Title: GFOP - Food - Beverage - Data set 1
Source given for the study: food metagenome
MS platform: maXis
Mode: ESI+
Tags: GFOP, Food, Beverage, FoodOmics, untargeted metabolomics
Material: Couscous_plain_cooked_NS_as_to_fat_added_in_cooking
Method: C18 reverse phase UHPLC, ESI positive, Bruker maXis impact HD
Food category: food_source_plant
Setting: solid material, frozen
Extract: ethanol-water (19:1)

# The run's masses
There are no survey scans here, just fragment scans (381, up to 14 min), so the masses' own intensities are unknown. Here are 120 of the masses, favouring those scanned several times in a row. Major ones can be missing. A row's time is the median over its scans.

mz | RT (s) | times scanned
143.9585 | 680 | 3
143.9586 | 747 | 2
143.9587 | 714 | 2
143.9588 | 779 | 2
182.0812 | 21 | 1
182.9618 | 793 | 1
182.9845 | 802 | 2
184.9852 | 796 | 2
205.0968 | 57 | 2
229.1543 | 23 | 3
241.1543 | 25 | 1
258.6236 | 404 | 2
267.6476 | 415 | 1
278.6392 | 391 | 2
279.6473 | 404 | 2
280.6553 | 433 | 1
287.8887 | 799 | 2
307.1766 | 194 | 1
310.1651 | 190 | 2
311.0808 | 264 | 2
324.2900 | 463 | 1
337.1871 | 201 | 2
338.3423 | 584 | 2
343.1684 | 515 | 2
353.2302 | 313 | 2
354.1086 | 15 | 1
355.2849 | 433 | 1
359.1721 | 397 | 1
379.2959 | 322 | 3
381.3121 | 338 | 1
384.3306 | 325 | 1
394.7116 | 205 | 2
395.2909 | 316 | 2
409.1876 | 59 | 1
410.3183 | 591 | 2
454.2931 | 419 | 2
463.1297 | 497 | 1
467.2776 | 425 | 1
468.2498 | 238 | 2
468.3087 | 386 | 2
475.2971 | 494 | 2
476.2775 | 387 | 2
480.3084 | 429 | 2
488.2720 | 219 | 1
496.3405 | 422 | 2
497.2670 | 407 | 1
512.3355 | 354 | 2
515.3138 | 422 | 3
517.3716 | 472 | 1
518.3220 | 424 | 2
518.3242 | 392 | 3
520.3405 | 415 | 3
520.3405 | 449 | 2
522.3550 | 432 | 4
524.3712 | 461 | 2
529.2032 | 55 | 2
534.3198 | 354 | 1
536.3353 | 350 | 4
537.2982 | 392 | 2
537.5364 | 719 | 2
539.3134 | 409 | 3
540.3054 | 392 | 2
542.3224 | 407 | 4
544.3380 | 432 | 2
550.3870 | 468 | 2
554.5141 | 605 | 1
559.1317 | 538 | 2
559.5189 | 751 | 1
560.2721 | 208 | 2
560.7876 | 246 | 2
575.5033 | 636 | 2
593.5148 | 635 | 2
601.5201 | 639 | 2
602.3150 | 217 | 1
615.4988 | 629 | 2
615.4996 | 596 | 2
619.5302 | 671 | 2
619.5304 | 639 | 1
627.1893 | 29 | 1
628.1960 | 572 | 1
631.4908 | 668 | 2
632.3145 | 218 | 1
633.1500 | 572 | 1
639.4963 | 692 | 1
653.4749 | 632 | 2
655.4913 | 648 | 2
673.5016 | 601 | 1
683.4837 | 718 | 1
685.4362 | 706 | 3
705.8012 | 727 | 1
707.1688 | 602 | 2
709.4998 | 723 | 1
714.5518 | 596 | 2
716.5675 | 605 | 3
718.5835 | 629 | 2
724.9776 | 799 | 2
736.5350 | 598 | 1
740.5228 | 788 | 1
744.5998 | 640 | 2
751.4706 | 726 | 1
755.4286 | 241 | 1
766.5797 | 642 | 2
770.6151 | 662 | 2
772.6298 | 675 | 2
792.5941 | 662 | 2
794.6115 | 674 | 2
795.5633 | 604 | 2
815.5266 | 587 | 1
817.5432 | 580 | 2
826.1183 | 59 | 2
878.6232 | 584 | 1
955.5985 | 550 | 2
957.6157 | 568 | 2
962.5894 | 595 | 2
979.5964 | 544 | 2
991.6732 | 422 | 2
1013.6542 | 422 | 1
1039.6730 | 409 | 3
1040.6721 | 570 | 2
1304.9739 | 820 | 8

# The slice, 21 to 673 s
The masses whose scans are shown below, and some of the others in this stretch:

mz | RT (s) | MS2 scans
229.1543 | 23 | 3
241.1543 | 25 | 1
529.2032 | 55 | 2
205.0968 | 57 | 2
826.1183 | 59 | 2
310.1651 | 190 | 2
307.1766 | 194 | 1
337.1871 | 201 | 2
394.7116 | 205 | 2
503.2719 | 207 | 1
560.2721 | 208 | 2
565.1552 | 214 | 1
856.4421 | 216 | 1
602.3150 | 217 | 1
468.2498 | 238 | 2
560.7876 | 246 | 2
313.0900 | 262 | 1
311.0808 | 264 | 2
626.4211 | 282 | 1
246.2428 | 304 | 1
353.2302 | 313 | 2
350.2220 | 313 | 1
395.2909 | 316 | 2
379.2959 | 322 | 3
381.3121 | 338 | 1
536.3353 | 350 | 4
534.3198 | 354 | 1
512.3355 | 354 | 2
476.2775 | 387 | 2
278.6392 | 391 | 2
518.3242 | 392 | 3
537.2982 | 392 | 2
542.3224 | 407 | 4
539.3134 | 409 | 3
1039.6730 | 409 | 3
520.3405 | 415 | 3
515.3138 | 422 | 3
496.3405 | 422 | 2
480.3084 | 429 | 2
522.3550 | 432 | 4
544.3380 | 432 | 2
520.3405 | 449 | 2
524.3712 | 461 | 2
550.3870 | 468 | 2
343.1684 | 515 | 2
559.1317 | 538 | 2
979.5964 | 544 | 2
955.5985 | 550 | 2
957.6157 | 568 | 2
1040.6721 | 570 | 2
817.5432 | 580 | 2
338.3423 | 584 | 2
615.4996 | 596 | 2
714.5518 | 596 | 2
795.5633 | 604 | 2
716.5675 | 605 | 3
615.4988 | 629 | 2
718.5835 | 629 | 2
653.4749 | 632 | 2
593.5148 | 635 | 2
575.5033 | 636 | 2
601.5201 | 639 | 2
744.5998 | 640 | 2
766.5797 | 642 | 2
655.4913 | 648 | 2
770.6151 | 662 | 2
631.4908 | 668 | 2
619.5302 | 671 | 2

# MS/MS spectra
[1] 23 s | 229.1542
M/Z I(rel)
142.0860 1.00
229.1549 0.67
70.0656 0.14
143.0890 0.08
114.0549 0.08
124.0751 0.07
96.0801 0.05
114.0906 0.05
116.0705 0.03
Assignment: Fragments: 142.0860 C7H12NO2+, 124.0751 C7H10NO+, 114.0549 C5H8NO2+, 70.0656 C4H8N+. [M]+ of C11H21N2O3; best candidate, uncertain: Tmap, CC(C(=O)N1CCCC1C(=O)[O-])[N+](C)(C)C.
Structure candidates, most likely first:
Tmap, CC(C(=O)N1CCCC1C(=O)[O-])[N+](C)(C)C as [M]+ (0.69)
C[N+](C)(C)CCC(=O)N1CCCC1C(=O)O as [M]+ (in silico) (0.03)
other (0.28)

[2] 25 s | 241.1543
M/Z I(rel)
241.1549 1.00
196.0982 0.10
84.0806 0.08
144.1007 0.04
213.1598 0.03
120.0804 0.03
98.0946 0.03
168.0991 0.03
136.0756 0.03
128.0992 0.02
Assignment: Ion formula probably C12H21N2O3+. This scan alone may not settle the call.

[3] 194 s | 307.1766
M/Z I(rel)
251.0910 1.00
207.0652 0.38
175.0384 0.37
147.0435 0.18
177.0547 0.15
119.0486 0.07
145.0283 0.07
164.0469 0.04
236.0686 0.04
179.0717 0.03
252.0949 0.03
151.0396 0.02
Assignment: Composition C15H23N4O3+; not identified further. This scan alone may not settle the call.

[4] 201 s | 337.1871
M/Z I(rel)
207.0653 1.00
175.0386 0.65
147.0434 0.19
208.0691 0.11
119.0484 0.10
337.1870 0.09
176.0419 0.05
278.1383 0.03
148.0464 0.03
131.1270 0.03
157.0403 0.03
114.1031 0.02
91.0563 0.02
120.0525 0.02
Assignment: Assigned ions: 207.0653 C11H11O4+, 175.0386 C10H7O3+, 147.0434 C9H7O2+. [M+H]+ of C16H24N4O4; best candidate, uncertain: Sinapoylagmatine, COc1cc(C=CC(=O)NCCCCN=C(N)N)cc(OC)c1O. Class: Cinnamic acids and derivatives.
Structure candidates for C16H24N4O4 [M+H]+, most likely first:
Sinapoylagmatine, COc1cc(C=CC(=O)NCCCCN=C(N)N)cc(OC)c1O (0.66)
other (0.34)

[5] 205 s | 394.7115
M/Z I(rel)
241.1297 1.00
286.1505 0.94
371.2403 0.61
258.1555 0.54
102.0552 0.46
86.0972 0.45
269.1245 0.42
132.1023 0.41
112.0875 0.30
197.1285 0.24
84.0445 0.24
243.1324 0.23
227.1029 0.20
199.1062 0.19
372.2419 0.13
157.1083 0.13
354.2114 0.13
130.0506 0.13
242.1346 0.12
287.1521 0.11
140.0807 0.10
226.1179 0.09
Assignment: Small ions: 157.1083 C6H13N4O+, 132.1023 C6H14NO2+, 102.0552 C4H8NO2+, 84.0445 C4H6NO+. Commonly read as 84.0445 (glutamate or glutamine fragment), though other structures fit.

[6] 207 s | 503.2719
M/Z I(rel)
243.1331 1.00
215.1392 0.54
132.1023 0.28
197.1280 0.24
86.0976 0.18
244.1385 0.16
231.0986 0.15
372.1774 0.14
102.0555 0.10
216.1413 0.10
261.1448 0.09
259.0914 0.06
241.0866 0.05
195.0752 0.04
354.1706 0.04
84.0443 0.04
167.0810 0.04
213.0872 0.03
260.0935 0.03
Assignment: Assigned ions: 372.1774 C16H26N3O7+, 243.1331 C11H19N2O4+, 215.1392 C10H19N2O3+, 197.1280 C10H17N2O2+, 132.1023 C6H14NO2+, 102.0555 C4H8NO2+. [M+H]+ of C22H38N4O9; a weak lead is CC(C)CC(N)C(=O)NC(CCC(=O)O)C(=O)NC(CCC(=O)O)C(=O)NC(CC(C)C)C(=O)O or something close to it. Class: Polypeptides.
Structure candidates for C22H38N4O9 [M+H]+, most likely first:
CC(C)CC(N)C(=O)NC(CCC(=O)O)C(=O)NC(CCC(=O)O)C(=O)NC(CC(C)C)C(=O)O (0.34)
other (0.66)

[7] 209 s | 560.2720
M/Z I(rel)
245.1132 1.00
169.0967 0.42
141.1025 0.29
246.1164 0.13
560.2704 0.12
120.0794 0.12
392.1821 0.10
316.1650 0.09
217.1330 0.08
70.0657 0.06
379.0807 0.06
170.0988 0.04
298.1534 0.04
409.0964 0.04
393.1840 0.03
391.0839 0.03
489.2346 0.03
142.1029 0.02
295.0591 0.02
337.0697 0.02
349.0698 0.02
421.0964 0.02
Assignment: Fragment formulas: 392.1821 C19H26N3O6+, 316.1650 C17H22N3O3+, 245.1132 C10H17N2O5+, 217.1330 C13H17N2O+, 169.0967 C8H13N2O2+, 141.1025 C7H13N2O+. [M+H]+ of C27H37N5O8; probably CC(N)C(=O)N1CCCC1C(=O)NC(Cc1ccccc1)C(=O)N1CCCC1C(=O)NC(CCC(=O)O)C(=O)O or a near isomer. Class: Polypeptides.

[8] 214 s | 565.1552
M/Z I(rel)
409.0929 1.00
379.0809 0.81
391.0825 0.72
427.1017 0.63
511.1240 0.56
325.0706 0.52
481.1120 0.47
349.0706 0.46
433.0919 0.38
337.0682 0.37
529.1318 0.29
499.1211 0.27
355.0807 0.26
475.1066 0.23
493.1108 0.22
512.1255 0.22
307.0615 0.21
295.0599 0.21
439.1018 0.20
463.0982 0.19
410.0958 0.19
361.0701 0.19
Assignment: Composition C26H29O14+; not identified further.

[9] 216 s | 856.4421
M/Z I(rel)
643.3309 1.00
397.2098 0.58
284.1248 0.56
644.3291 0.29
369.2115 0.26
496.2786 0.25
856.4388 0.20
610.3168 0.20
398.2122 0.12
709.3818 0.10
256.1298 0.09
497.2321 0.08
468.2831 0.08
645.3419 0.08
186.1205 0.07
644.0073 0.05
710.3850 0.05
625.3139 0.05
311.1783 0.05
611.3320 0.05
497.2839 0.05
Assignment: Fragments: 397.2098 C19H25N8O2+, 369.2115 C16H33O9+. C37H62N9O14+; most likely C37H61N9O14 as [M+H]+. No structure assigned.
Structure candidates for C37H61N9O14 [M+H]+, most likely first:
CCC(C)C(NC(=O)C(CCC(=O)O)NC(=O)CNC(=O)C1CCCN1C(=O)C(NC(=O)C(N)CC(N)=O)C(C)C)C(=O)NC(C(=O)NC(CCC(=O)O)C(=O)O)C(C)C (in silico) (0.07)
CC(C)CC(NC(=O)C(CCC(=O)O)NC(=O)CNC(=O)C1CCCN1C(=O)C(NC(=O)C(N)CC(N)=O)C(C)C)C(=O)NC(C(=O)NC(CCC(=O)O)C(=O)O)C(C)C (in silico) (0.04)
other (0.89)

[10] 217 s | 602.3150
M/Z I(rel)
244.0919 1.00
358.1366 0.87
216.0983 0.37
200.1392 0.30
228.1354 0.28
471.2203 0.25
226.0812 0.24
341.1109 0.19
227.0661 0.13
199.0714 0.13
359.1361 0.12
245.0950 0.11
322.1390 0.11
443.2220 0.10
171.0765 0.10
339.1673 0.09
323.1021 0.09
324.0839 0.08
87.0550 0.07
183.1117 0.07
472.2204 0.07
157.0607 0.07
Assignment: Assigned product ions: 358.1366 C13H20N5O7+, 244.0919 C9H14N3O5+, 200.1392 C9H18N3O2+. [M+H]+ of C25H43N7O10; a weak lead is CC(C)CC(NC(=O)C(CC(C)C)NC(=O)C(CC(N)=O)NC(=O)C(CCC(=O)O)NC(=O)C(N)CC(N)=O)C(=O)O or something close to it.
Structure candidates for C25H43N7O10 [M+H]+, most likely first:
CC(C)CC(NC(=O)C(CC(C)C)NC(=O)C(CC(N)=O)NC(=O)C(CCC(=O)O)NC(=O)C(N)CC(N)=O)C(=O)O (0.18)
CCC(C)C(NC(=O)C(CC(N)=O)NC(=O)C(CCC(=O)O)NC(=O)C(N)CC(N)=O)C(=O)NC(CC(C)C)C(=O)O (in silico) (0.03)
other (0.79)

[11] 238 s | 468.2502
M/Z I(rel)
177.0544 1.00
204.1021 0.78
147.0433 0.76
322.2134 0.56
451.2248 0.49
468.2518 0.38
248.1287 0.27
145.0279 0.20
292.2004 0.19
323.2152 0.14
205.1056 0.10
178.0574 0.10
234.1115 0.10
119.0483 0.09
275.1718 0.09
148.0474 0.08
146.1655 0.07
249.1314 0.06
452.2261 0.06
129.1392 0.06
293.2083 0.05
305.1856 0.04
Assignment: Peaks explained: 204.1021 C12H14NO2+, 177.0544 C10H9O3+, 147.0433 C9H7O2+. [M+H]+ of C26H33N3O5; a weak lead is COc1cc(C=CC(=O)NCCCCN(CCCN)C(=O)C=Cc2ccc(O)cc2)ccc1O or something close to it. Class: Cinnamic acids and derivatives.
Structure candidates for C26H33N3O5 [M+H]+, most likely first:
COc1cc(C=CC(=O)NCCCCN(CCCN)C(=O)C=Cc2ccc(O)cc2)ccc1O (0.12)
COc1cc(C=CC(=O)NCCCCNCCCNC(=O)C=Cc2ccc(O)cc2)ccc1O (0.11)
COc1cc(C=CC(=O)N(CCCCN)CCCNC(=O)C=Cc2ccc(O)cc2)ccc1O (0.10)
COc1cc(C=CC(=O)NCCCNCCCCNC(=O)C=Cc2ccc(O)cc2)ccc1O (0.05)
other (0.62)

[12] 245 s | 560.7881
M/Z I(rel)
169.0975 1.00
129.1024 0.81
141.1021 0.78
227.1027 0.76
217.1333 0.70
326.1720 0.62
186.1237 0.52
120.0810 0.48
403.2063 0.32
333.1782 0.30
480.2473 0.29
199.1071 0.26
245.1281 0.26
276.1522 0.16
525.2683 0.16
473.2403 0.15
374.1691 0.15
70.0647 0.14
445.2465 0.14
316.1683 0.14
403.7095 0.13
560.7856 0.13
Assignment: Small ions: 169.0975 C8H13N2O2+, 141.1021 C7H13N2O+, 129.1024 C6H13N2O+, 120.0810 C8H10N+, 70.0647 C4H8N+. Commonly read as 120.0810 (phenylalanine immonium), though other structures fit.

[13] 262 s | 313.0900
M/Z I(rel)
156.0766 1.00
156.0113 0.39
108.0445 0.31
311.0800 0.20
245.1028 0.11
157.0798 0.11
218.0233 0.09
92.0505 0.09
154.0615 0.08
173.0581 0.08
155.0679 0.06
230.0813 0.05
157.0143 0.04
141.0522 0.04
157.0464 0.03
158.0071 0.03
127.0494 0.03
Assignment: Small ions: 156.0766 C6H10N3O2+, 108.0445 C6H6NO+.

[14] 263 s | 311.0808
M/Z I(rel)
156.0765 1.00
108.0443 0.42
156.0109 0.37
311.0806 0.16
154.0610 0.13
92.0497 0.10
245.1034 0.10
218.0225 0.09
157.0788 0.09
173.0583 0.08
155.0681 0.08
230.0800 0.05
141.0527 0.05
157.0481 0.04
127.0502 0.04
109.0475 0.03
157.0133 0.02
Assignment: Fragment formulas: 156.0765 C6H10N3O2+, 156.0109 C6H6NO2S+, 108.0443 C6H6NO+. [M+H]+ of C12H14N4O4S, probably Sulfadimethoxine, COc1cc(NS(=O)(=O)c2ccc(N)cc2)nc(OC)n1. Class: Benzene and substituted derivatives.
Structure candidates for C12H14N4O4S [M+H]+, most likely first:
Sulfadimethoxine, COc1cc(NS(=O)(=O)c2ccc(N)cc2)nc(OC)n1 (0.79)
sulphamoprine, COc1cc(OC)nc(NS(=O)(=O)c2ccc(N)cc2)n1 (0.09)
Sulfadoxine, COc1ncnc(NS(=O)(=O)c2ccc(N)cc2)c1OC (0.05)
other (0.07)

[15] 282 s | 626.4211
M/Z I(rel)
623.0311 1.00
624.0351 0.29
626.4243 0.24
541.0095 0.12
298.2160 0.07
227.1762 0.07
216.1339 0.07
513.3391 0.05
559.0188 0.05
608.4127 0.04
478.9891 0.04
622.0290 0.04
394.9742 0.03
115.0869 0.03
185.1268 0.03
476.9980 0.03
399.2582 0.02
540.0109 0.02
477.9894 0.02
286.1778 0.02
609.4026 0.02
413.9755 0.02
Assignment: Ion formula probably C30H56N7O7+. This scan alone may not settle the call. Some main peaks are unassigned, so the spectrum may be mixed.

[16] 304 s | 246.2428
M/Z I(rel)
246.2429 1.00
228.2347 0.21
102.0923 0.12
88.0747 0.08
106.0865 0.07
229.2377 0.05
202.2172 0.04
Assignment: Composition C14H32NO2+; not identified further. This scan alone may not settle the call.
Structure candidates for C14H28O2 [M+NH4]+, most likely first:
Myristic acid, CCCCCCCCCCCCCC(=O)O (0.29)
other (0.71)

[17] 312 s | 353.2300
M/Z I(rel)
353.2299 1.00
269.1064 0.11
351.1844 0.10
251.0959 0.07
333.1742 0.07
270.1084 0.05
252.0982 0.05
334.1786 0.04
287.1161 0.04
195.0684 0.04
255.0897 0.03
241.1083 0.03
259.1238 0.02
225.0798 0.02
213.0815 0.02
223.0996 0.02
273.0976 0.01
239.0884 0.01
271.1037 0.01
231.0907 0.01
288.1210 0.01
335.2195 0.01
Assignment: Fragment formulas: 335.2195 C18H32NaO4+, 239.0884 C10H16NaO5+. Ion formula probably C18H34NaO5+.

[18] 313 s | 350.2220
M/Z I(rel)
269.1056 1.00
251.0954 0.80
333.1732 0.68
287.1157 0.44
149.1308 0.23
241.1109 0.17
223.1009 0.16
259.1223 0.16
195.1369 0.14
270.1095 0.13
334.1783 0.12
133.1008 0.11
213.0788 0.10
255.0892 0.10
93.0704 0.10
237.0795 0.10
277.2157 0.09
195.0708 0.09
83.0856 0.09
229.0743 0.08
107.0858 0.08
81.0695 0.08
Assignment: Small ions: 133.1008 C10H13+, 107.0858 C8H11+, 93.0704 C7H9+, 83.0856 C6H11+, 81.0695 C6H9+.

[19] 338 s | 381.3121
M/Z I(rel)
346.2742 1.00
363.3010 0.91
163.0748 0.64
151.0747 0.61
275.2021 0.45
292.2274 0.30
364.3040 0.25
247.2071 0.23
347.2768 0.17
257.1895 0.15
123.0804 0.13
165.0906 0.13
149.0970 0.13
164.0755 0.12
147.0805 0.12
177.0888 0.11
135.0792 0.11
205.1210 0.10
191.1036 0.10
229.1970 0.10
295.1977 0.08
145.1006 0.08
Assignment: Assigned ions: 363.3010 C22H39N2O2+, 346.2742 C22H36NO2+, 163.0748 C10H11O2+. Ion formula probably C22H41N2O3+.

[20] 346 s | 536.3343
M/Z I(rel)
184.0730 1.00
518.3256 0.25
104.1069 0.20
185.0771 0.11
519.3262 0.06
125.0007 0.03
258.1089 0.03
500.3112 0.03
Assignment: Assigned ions: 518.3256 C26H49NO7P+, 184.0730 C5H15NO4P+, 104.1069 C5H14NO+. C26H51NO8P+; most likely C26H50NO8P as [M+H]+. No structure assigned.

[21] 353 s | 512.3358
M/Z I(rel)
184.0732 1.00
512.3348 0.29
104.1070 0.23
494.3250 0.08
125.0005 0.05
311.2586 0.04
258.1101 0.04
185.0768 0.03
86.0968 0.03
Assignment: Assigned product ions: 494.3250 C24H49NO7P+, 184.0732 C5H15NO4P+, 125.0005 C2H6O4P+, 104.1070 C5H14NO+. Tentatively the lipid LPC 16:0;O (C24H50NO8P, [M+H]+).

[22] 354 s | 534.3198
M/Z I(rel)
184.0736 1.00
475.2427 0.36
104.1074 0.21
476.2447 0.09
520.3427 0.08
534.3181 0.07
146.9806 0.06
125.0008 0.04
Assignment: Tentatively the lipid PC 18:2 (C26H48NO8P, [M+H]+). This scan alone may not settle the call.

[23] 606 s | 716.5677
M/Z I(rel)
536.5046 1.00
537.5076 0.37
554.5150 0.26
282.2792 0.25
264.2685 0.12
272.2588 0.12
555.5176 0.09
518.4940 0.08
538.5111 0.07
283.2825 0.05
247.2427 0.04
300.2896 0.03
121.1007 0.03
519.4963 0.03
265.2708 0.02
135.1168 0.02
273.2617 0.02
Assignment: Assigned ions: 554.5150 C34H68NO4+, 536.5046 C34H66NO3+, 282.2792 C18H36NO+. C40H78NO9+; most likely C40H77NO9 as [M+H]+. No structure assigned. Class: Sphingolipids.

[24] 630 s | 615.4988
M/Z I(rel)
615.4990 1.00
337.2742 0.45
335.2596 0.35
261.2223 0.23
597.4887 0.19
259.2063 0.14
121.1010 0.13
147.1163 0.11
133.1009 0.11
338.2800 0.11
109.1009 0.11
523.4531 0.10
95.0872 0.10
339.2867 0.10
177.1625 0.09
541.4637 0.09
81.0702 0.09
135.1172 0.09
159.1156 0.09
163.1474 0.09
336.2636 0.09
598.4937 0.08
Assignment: Fragment formulas: 597.4887 C39H65O4+, 337.2742 C21H37O3+, 259.2063 C18H27O+, 121.1010 C9H13+. Ion formula probably C39H67O5+.

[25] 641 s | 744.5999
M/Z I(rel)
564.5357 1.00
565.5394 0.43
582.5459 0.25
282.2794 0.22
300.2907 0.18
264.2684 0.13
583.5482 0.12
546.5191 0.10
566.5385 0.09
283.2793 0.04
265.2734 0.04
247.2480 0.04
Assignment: Assigned ions: 582.5459 C36H72NO4+, 564.5357 C36H70NO3+, 300.2907 C18H38NO2+, 282.2794 C18H36NO+. Lipid HexCer 36:1;O3 (C42H81NO9, [M+H]+); chains and positions are not fixed.

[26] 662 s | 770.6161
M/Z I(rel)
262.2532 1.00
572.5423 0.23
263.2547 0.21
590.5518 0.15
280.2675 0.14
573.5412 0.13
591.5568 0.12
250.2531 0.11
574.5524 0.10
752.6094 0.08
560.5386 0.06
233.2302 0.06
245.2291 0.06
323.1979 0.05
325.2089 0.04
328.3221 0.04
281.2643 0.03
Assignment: Peaks explained: 590.5518 C38H72NO3+, 573.5412 C42H69+, 262.2532 C18H32N+, 250.2531 C17H32N+. Lipid HexCer 38:2;O3 (C44H83NO9, [M+H]+); chains and positions are not fixed.

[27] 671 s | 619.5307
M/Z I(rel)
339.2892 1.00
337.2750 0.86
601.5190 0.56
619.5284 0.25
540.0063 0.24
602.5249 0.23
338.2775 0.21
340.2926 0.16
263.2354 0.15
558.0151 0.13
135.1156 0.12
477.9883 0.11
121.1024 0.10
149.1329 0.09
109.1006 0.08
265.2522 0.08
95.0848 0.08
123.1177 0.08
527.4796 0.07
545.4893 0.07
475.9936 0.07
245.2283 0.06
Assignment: Peaks explained: 601.5190 C39H69O4+, 339.2892 C21H39O3+, 337.2750 C21H37O3+, 149.1329 C11H17+. C39H71O5+; most likely C39H70O5 as [M+H]+. No structure assigned. Class: Glycerolipids.

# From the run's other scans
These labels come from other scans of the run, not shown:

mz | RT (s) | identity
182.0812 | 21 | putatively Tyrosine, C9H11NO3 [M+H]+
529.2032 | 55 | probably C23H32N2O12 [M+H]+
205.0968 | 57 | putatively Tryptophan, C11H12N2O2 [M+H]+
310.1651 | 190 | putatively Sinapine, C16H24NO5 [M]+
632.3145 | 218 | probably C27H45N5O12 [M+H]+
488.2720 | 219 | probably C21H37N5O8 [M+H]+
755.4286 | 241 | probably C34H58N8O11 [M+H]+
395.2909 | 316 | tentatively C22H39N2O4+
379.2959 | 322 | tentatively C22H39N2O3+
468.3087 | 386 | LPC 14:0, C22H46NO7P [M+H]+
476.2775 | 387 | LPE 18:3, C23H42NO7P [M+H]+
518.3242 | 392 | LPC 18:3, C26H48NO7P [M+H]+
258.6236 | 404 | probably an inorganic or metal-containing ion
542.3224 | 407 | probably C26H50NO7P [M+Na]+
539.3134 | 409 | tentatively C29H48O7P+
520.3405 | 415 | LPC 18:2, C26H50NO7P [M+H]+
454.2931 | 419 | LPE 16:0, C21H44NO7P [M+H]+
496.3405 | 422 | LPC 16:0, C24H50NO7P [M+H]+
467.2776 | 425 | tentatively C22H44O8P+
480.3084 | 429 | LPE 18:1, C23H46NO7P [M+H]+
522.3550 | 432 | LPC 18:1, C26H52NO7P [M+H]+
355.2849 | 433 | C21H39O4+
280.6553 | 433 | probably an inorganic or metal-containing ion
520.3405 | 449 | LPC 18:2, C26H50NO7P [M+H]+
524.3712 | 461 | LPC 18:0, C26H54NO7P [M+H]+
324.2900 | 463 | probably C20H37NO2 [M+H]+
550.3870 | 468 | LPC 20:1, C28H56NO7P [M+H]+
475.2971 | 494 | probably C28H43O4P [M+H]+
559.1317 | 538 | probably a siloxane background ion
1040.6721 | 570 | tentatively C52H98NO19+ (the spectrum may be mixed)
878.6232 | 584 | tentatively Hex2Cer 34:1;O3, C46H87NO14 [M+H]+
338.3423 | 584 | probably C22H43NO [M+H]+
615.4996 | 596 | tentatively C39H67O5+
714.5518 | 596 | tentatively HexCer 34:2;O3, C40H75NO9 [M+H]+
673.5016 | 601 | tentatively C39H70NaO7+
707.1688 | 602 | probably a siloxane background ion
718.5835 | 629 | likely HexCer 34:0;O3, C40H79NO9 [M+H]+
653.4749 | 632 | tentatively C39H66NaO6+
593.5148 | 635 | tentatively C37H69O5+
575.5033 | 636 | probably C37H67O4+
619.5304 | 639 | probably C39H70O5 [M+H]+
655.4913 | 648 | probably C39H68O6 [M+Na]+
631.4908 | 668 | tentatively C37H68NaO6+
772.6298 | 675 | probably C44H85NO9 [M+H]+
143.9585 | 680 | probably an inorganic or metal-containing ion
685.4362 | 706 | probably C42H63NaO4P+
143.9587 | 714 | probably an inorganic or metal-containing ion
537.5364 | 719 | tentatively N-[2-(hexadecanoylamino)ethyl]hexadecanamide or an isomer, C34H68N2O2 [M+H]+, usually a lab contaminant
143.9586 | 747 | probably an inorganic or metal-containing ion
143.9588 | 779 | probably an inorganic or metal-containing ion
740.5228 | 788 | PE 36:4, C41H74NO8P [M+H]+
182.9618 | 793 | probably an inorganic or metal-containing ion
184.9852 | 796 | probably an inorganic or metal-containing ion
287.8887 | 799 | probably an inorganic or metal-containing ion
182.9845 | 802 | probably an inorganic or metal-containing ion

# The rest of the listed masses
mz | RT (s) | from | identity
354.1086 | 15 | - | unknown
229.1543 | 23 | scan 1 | tentatively Tmap, C11H21N2O3 [M]+
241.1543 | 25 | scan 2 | tentatively C12H21N2O3+
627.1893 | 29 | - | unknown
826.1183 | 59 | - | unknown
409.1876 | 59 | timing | probably [2M+H]+ of the molecule that gives 205.0968 (putatively Tryptophan)
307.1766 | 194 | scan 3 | probably C15H23N4O3+
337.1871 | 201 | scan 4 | tentatively Sinapoylagmatine, C16H24N4O4 [M+H]+
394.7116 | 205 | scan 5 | unknown
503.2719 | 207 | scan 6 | tentatively CC(C)CC(N)C(=O)NC(CCC(=O)O)C(=O)NC(CCC(=O)O)C(=O)NC(CC(C)C)C(=O)O or an isomer, C22H38N4O9 [M+H]+
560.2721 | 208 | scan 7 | likely CC(N)C(=O)N1CCCC1C(=O)NC(Cc1ccccc1)C(=O)N1CCCC1C(=O)NC(CCC(=O)O)C(=O)O or an isomer, C27H37N5O8 [M+H]+
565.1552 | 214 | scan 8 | probably C26H29O14+
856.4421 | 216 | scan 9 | probably C37H61N9O14 [M+H]+
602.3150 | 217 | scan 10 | tentatively CC(C)CC(NC(=O)C(CC(C)C)NC(=O)C(CC(N)=O)NC(=O)C(CCC(=O)O)NC(=O)C(N)CC(N)=O)C(=O)O or an isomer, C25H43N7O10 [M+H]+
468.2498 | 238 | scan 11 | tentatively COc1cc(C=CC(=O)NCCCCN(CCCN)C(=O)C=Cc2ccc(O)cc2)ccc1O or an isomer, C26H33N3O5 [M+H]+
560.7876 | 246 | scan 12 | unknown
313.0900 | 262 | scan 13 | unknown
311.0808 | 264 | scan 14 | likely Sulfadimethoxine, C12H14N4O4S [M+H]+, often an added standard
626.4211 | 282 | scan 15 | tentatively C30H56N7O7+ (the spectrum may be mixed)
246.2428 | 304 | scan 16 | probably C14H32NO2+
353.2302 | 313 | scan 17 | tentatively C18H34NaO5+
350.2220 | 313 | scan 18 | unknown
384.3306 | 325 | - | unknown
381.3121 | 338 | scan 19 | tentatively C22H41N2O3+
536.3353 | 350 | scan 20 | probably C26H50NO8P [M+H]+
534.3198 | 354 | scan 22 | tentatively PC 18:2, C26H48NO8P [M+H]+
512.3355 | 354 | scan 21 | tentatively LPC 16:0;O, C24H50NO8P [M+H]+
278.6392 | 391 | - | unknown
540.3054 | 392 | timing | probably [M+Na]+ of the molecule that gives 518.3242 (LPC 18:3)
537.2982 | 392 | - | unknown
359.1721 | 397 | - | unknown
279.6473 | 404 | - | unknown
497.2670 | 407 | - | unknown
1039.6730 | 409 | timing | probably [2M+H]+ of the molecule that gives 542.3224 (C26H50NO7P)
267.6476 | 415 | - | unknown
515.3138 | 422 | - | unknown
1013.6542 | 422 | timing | probably [2M+Na]+ of the molecule that gives 496.3405 (LPC 16:0)
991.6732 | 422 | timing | probably [2M+H]+ of the molecule that gives 496.3405 (LPC 16:0)
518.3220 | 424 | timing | probably [M+Na]+ of the molecule that gives 496.3405 (LPC 16:0)
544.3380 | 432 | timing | probably [M+Na]+ of the molecule that gives 522.3550 (LPC 18:1)
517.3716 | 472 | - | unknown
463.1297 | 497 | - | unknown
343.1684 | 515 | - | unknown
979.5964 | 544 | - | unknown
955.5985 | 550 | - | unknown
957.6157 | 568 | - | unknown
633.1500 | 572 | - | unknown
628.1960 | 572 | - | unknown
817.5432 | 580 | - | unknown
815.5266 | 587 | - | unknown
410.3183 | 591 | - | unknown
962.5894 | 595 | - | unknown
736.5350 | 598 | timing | probably [M+Na]+ of the molecule that gives 714.5518 (tentatively HexCer 34:2;O3)
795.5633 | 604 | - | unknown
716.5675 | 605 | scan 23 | probably C40H77NO9 [M+H]+
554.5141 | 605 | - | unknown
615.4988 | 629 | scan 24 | tentatively C39H67O5+
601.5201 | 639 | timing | probably [M+H-H2O]+ of the molecule that gives 619.5304 (C39H70O5)
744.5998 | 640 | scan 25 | HexCer 36:1;O3, C42H81NO9 [M+H]+
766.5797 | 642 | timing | probably [M+Na]+ of the molecule that gives 744.5998 (HexCer 36:1;O3)
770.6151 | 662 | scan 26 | HexCer 38:2;O3, C44H83NO9 [M+H]+
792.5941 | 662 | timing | probably [M+Na]+ of the molecule that gives 770.6151 (HexCer 38:2;O3)
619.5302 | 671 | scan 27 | probably C39H70O5 [M+H]+
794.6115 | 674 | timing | probably [M+Na]+ of the molecule that gives 772.6298 (C44H85NO9)
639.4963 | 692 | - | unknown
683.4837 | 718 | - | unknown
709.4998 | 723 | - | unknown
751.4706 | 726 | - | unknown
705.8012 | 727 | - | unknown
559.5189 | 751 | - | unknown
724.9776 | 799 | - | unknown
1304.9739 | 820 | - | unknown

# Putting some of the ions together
- At 57 s, 2 masses probably come from one molecule, putatively Tryptophan (C11H12N2O2): 205.0968 [M+H]+ and 409.1876 [2M+H]+.
- At 392 s, 2 masses probably come from one molecule, LPC 18:3 (C26H48NO7P): 518.3242 [M+H]+ and 540.3054 [M+Na]+.
- At 407 s, 2 masses probably come from one molecule, C26H50NO7P: 542.3224 [M+Na]+ and 1039.6730 [2M+H]+.
- At 422 s, 4 masses probably come from one molecule, LPC 16:0 (C24H50NO7P): 496.3405 [M+H]+, 518.3220 [M+Na]+, 991.6732 [2M+H]+ and 1013.6542 [2M+Na]+.
- At 432 s, 2 masses probably come from one molecule, LPC 18:1 (C26H52NO7P): 522.3550 [M+H]+ and 544.3380 [M+Na]+.
- At 596 s, 2 masses probably come from one molecule, tentatively HexCer 34:2;O3 (C40H75NO9): 714.5518 [M+H]+ and 736.5350 [M+Na]+.
- At 639 s, 2 masses probably come from one molecule, C39H70O5: 619.5304 [M+H]+ and 601.5201 [M+H-H2O]+.
- At 640 s, 2 masses probably come from one molecule, HexCer 36:1;O3 (C42H81NO9): 744.5998 [M+H]+ and 766.5797 [M+Na]+.
- At 662 s, 2 masses probably come from one molecule, HexCer 38:2;O3 (C44H83NO9): 770.6151 [M+H]+ and 792.5941 [M+Na]+.
- At 675 s, 2 masses probably come from one molecule, C44H85NO9: 772.6298 [M+H]+ and 794.6115 [M+Na]+.